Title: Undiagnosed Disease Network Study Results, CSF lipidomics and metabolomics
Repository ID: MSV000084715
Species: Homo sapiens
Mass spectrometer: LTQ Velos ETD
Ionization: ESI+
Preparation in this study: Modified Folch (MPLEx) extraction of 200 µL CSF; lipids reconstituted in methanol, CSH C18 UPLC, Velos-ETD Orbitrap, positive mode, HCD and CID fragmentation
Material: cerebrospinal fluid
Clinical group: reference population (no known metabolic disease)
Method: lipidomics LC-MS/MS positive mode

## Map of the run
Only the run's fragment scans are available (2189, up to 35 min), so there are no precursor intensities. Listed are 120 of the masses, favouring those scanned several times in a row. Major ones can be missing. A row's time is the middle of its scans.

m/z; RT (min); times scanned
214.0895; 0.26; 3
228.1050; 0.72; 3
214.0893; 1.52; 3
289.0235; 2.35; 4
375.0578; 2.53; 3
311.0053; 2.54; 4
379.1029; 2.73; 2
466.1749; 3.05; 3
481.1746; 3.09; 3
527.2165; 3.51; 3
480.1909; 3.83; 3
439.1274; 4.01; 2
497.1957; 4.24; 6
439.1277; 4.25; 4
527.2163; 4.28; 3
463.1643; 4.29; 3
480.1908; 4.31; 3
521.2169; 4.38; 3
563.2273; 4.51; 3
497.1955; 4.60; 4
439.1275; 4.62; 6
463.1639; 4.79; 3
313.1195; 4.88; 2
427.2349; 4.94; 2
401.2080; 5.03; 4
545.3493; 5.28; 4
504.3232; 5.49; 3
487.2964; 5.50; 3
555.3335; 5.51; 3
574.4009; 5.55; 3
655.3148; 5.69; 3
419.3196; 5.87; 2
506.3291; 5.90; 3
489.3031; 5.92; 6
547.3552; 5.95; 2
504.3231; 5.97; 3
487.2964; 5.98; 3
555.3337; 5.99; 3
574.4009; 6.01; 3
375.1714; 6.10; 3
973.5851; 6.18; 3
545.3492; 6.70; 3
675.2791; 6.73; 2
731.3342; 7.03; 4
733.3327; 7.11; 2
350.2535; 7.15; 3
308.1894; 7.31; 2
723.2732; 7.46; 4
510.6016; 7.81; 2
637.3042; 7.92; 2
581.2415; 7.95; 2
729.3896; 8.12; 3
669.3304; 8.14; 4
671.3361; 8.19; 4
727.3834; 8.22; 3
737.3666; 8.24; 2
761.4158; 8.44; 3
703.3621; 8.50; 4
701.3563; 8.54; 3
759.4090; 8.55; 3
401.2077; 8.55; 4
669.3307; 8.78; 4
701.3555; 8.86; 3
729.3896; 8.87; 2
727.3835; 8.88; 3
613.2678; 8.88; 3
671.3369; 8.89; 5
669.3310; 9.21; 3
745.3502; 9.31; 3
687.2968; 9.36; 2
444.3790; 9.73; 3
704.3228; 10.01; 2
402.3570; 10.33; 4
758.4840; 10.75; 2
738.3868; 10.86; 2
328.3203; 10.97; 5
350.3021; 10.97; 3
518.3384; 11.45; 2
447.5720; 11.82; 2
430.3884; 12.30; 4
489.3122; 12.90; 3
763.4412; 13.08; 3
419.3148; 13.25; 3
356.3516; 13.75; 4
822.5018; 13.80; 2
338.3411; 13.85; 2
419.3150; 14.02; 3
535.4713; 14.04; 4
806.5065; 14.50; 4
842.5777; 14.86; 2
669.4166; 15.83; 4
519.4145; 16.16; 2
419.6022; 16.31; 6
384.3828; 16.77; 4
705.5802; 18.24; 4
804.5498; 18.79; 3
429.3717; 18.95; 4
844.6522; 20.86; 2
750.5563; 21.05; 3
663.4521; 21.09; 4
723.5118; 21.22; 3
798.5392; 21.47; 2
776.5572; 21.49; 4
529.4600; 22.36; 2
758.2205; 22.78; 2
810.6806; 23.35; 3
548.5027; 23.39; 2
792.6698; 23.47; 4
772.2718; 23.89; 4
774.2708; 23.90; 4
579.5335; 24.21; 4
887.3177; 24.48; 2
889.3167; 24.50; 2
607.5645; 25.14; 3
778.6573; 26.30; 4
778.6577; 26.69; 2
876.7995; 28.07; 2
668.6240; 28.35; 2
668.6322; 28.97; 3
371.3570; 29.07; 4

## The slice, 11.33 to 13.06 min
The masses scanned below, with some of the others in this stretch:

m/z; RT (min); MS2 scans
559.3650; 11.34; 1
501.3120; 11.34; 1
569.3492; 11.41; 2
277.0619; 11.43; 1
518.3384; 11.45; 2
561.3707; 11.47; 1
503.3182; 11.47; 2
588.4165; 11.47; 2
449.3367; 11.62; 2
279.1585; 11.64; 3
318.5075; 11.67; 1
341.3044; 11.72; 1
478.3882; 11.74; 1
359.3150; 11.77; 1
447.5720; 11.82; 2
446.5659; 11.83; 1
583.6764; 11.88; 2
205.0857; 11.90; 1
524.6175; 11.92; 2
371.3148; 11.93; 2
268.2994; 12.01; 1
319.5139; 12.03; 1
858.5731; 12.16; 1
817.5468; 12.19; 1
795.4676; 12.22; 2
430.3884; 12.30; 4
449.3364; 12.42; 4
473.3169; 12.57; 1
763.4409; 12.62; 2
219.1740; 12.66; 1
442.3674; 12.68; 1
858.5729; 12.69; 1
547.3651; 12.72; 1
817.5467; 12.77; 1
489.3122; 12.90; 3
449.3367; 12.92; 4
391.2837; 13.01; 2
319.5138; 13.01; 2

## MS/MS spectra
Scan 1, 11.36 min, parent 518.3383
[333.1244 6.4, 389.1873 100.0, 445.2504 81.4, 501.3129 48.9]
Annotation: Ion formula probably C30H49NO4P+. This ion alone may not settle the call. (p = 0.75).
Peak formulas, by exact mass: 333.1244: C18H22O4P+ loss of C12H27N; 389.1873: C22H30O4P+ loss of C8H19N; 445.2504: C26H38O4P+ loss of C4H11N; 501.3129: C30H46O4P+ loss of NH3

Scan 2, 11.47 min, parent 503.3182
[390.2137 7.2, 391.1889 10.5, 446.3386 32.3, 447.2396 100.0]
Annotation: Ion formula probably C30H46O4P+. What was isolated is the M+2 isotope of that ion.

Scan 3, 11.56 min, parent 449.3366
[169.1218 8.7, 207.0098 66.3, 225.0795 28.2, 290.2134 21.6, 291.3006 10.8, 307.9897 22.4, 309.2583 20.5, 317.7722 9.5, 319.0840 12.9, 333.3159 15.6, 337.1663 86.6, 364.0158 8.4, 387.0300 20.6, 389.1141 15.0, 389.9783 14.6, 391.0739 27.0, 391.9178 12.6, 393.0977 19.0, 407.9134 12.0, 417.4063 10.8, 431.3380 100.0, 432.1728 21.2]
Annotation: Ion formula probably C26H45N2O4+. This scan alone may not settle the call. Much of the strong signal is not assigned to this ion.

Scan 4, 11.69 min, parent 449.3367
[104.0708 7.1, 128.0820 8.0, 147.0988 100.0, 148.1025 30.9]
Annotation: Ion formula probably C26H45N2O4+. This scan alone may not settle the call. Much of the strong signal is not assigned to this ion.

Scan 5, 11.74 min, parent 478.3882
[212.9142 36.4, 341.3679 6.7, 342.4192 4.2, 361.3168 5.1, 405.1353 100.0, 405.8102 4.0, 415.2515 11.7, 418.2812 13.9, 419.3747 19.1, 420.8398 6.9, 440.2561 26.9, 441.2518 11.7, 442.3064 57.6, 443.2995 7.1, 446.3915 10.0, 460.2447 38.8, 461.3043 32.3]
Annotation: Ion formula probably C29H52NO4+. Much of the strong signal is not assigned to this ion.

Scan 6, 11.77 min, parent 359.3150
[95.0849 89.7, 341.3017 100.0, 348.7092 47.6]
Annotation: Ion formula C21H43O4+; adduct and structure open.

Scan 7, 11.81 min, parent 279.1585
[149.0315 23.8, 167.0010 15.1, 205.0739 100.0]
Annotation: Ion formula C16H23O4+; adduct and structure open. This scan alone may not settle the call. Much of the strong signal is not assigned to this ion.

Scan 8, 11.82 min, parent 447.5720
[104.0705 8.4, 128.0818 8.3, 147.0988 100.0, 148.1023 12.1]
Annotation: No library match. No confident formula. Low-mass fragments fit 128.0818 C5H10N3O+, 104.0705 C4H10NO2+.

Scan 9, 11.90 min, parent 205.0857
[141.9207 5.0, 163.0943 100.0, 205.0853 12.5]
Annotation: Ion formula C12H13O3+; adduct and structure open. This scan alone may not settle the call. Much of the strong signal is not assigned to this ion.

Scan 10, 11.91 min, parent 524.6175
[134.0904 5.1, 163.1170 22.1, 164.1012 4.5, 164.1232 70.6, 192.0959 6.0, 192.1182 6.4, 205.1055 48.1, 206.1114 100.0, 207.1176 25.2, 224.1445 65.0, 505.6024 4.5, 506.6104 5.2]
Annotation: Likely inorganic or metal-containing ion. This scan alone may not settle the call. (p = 0.78)

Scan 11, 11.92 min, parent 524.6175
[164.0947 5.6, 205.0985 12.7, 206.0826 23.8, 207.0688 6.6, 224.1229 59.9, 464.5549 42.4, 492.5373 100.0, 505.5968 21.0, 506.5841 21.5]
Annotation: Likely inorganic or metal-containing ion. This scan alone may not settle the call. (p = 0.78)

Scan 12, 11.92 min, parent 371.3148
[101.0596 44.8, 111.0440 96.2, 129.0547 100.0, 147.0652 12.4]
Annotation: [M+H]+ of C22H42O4; best candidate, uncertain: Di(2-ethylhexyl) adipate, CCCCC(CC)COC(=O)CCCCC(=O)OCC(CC)CCCC. (p = 0.56). Likely class: Fatty Acyls.
Peak formulas, by exact mass: 101.0596: C5H9O2+; 111.0440: C6H7O2+; 129.0547: C6H9O3+; 147.0652: C6H11O4+
Structure candidates for C22H42O4 [M+H]+, most likely first: 0.56 Di(2-ethylhexyl) adipate, CCCCC(CC)COC(=O)CCCCC(=O)OCC(CC)CCCC; 0.10 Dioctyl adipate, CCCCCCCCOC(=O)CCCCC(=O)OCCCCCCCC; 0.34 none of these

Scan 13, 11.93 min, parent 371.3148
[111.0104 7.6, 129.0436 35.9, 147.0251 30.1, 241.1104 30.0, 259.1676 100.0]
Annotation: Ion formula C22H43O4+; adduct and structure open. This scan alone may not settle the call. Much of the strong signal is not assigned to this ion.

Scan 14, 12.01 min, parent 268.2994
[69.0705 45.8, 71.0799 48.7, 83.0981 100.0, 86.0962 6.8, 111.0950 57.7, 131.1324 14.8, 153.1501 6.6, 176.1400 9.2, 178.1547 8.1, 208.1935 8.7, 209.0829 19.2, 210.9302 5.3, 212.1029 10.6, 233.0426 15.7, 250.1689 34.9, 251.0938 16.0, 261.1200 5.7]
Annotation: Ion formula probably C18H38N+. Much of the strong signal is not assigned to this ion.

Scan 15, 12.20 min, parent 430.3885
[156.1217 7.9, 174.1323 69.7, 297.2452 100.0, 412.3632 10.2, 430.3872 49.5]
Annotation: Ion formula C25H52NO4+; adduct and structure open. This scan alone may not settle the call. Much of the strong signal is not assigned to this ion.

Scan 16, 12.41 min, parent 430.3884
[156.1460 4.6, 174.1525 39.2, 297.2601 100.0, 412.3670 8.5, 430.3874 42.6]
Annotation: Ion formula C25H52NO4+; adduct and structure open. This scan alone may not settle the call. Much of the strong signal is not assigned to this ion.

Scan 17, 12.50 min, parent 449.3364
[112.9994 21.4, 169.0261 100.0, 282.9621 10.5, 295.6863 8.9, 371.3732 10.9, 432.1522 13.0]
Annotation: Ion formula probably C26H45N2O4+. This scan alone may not settle the call.

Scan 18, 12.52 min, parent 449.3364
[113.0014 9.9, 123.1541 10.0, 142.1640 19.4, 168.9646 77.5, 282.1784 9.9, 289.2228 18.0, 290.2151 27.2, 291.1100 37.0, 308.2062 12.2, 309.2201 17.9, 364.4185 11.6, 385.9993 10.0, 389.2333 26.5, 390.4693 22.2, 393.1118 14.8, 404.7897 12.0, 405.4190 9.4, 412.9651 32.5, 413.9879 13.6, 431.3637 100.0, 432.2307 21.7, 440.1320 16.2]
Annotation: Ion formula probably C26H45N2O4+. This scan alone may not settle the call. Much of the strong signal is not assigned to this ion.

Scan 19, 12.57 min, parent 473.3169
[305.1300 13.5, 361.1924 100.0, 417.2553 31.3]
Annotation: Likely formula C29H45O3P ([M+H]+, ion C29H46O3P+). (p = 0.70). Likely class: Benzene and substituted derivatives.
Peak formulas, by exact mass: 305.1300: C17H22O3P+ loss of C12H24; 361.1924: C21H30O3P+ loss of C8H16; 417.2553: C25H38O3P+ loss of C4H8

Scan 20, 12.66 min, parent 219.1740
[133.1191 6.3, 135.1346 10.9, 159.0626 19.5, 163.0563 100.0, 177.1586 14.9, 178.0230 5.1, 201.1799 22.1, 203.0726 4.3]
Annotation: Ion formula probably C15H23O+. This scan alone may not settle the call. Much of the strong signal is not assigned to this ion.

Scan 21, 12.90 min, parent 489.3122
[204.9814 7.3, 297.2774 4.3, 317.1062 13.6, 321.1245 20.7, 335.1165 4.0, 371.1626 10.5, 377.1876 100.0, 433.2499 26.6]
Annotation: Likely formula C29H45O4P ([M+H]+, ion C29H46O4P+). (p = 0.89).
Peak formulas, by exact mass: 321.1245: C17H22O4P+ loss of C12H24; 377.1876: C21H30O4P+ loss of C8H16; 433.2499: C25H38O4P+ loss of C4H8
Structure candidates for C29H45O4P [M+H]+, most likely first: 0.37 bis(2,4-ditert-butylphenyl) methyl phosphate, COP(=O)(Oc1ccc(C(C)(C)C)cc1C(C)(C)C)Oc1ccc(C(C)(C)C)cc1C(C)(C)C; 0.63 none of these

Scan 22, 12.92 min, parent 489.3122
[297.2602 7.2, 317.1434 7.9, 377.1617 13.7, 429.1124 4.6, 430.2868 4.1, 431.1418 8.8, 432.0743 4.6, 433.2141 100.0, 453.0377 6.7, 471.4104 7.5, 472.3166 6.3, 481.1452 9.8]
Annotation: Ion formula C29H46O4P+; adduct and structure open. This scan alone may not settle the call. Much of the strong signal is not assigned to this ion.

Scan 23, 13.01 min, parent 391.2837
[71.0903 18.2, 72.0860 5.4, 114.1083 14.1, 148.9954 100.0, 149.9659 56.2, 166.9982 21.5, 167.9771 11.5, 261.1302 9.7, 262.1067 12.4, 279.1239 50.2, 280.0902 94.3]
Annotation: Ion formula probably C24H39O4+. This scan alone may not settle the call. Much of the strong signal is not assigned to this ion.

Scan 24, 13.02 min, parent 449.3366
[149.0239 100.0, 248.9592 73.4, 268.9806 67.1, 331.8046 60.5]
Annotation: Ion formula probably C26H45N2O4+.

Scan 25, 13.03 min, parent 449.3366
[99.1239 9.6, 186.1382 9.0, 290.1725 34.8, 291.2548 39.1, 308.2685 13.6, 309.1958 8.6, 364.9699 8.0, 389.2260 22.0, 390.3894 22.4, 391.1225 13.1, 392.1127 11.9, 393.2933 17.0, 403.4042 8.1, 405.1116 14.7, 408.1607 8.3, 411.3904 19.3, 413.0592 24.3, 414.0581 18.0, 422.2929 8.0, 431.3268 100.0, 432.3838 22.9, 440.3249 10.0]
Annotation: Ion formula probably C26H45N2O4+.

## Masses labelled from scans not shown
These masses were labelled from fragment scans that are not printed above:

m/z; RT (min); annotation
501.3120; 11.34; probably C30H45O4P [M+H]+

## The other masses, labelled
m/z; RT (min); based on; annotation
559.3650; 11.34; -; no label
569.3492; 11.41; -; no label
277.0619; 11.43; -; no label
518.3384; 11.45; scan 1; tentatively C30H49NO4P+
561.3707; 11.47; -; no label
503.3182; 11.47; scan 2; perhaps an isotope peak of C30H46O4P+
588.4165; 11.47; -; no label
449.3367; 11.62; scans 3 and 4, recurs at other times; tentatively C26H45N2O4+ (the spectrum may be mixed) (perhaps background, or a peak's tail)
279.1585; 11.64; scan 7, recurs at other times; probably C16H23O4+ (the spectrum may be mixed) (perhaps background, or a peak's tail)
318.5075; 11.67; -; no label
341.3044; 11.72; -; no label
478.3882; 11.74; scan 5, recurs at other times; tentatively C29H52NO4+ (the spectrum may be mixed) (perhaps background, or a peak's tail)
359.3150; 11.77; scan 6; probably C21H43O4+
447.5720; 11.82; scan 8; no label
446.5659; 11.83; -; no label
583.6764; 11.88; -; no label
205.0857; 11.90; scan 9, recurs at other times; probably C12H13O3+ (the spectrum may be mixed) (perhaps background, or a peak's tail)
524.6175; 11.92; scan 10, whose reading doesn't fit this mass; no label
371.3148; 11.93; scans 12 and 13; tentatively Di(2-ethylhexyl) adipate, C22H42O4 [M+H]+, usually a lab contaminant
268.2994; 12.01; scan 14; tentatively C18H38N+ (the spectrum may be mixed)
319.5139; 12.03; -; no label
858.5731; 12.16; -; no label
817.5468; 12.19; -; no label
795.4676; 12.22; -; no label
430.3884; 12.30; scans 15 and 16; probably C25H52NO4+ (the spectrum may be mixed)
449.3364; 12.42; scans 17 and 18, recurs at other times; tentatively C26H45N2O4+ (perhaps background, or a peak's tail)
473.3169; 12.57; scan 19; probably C29H45O3P [M+H]+
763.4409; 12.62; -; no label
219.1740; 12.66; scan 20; tentatively C15H23O+ (the spectrum may be mixed)
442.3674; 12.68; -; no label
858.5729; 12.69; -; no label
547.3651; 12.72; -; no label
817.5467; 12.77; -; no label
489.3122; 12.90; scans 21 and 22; probably C29H45O4P [M+H]+
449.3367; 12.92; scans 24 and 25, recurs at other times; tentatively C26H45N2O4+ (perhaps background, or a peak's tail)
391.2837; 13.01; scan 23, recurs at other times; tentatively C24H39O4+ (the spectrum may be mixed) (perhaps background, or a peak's tail)
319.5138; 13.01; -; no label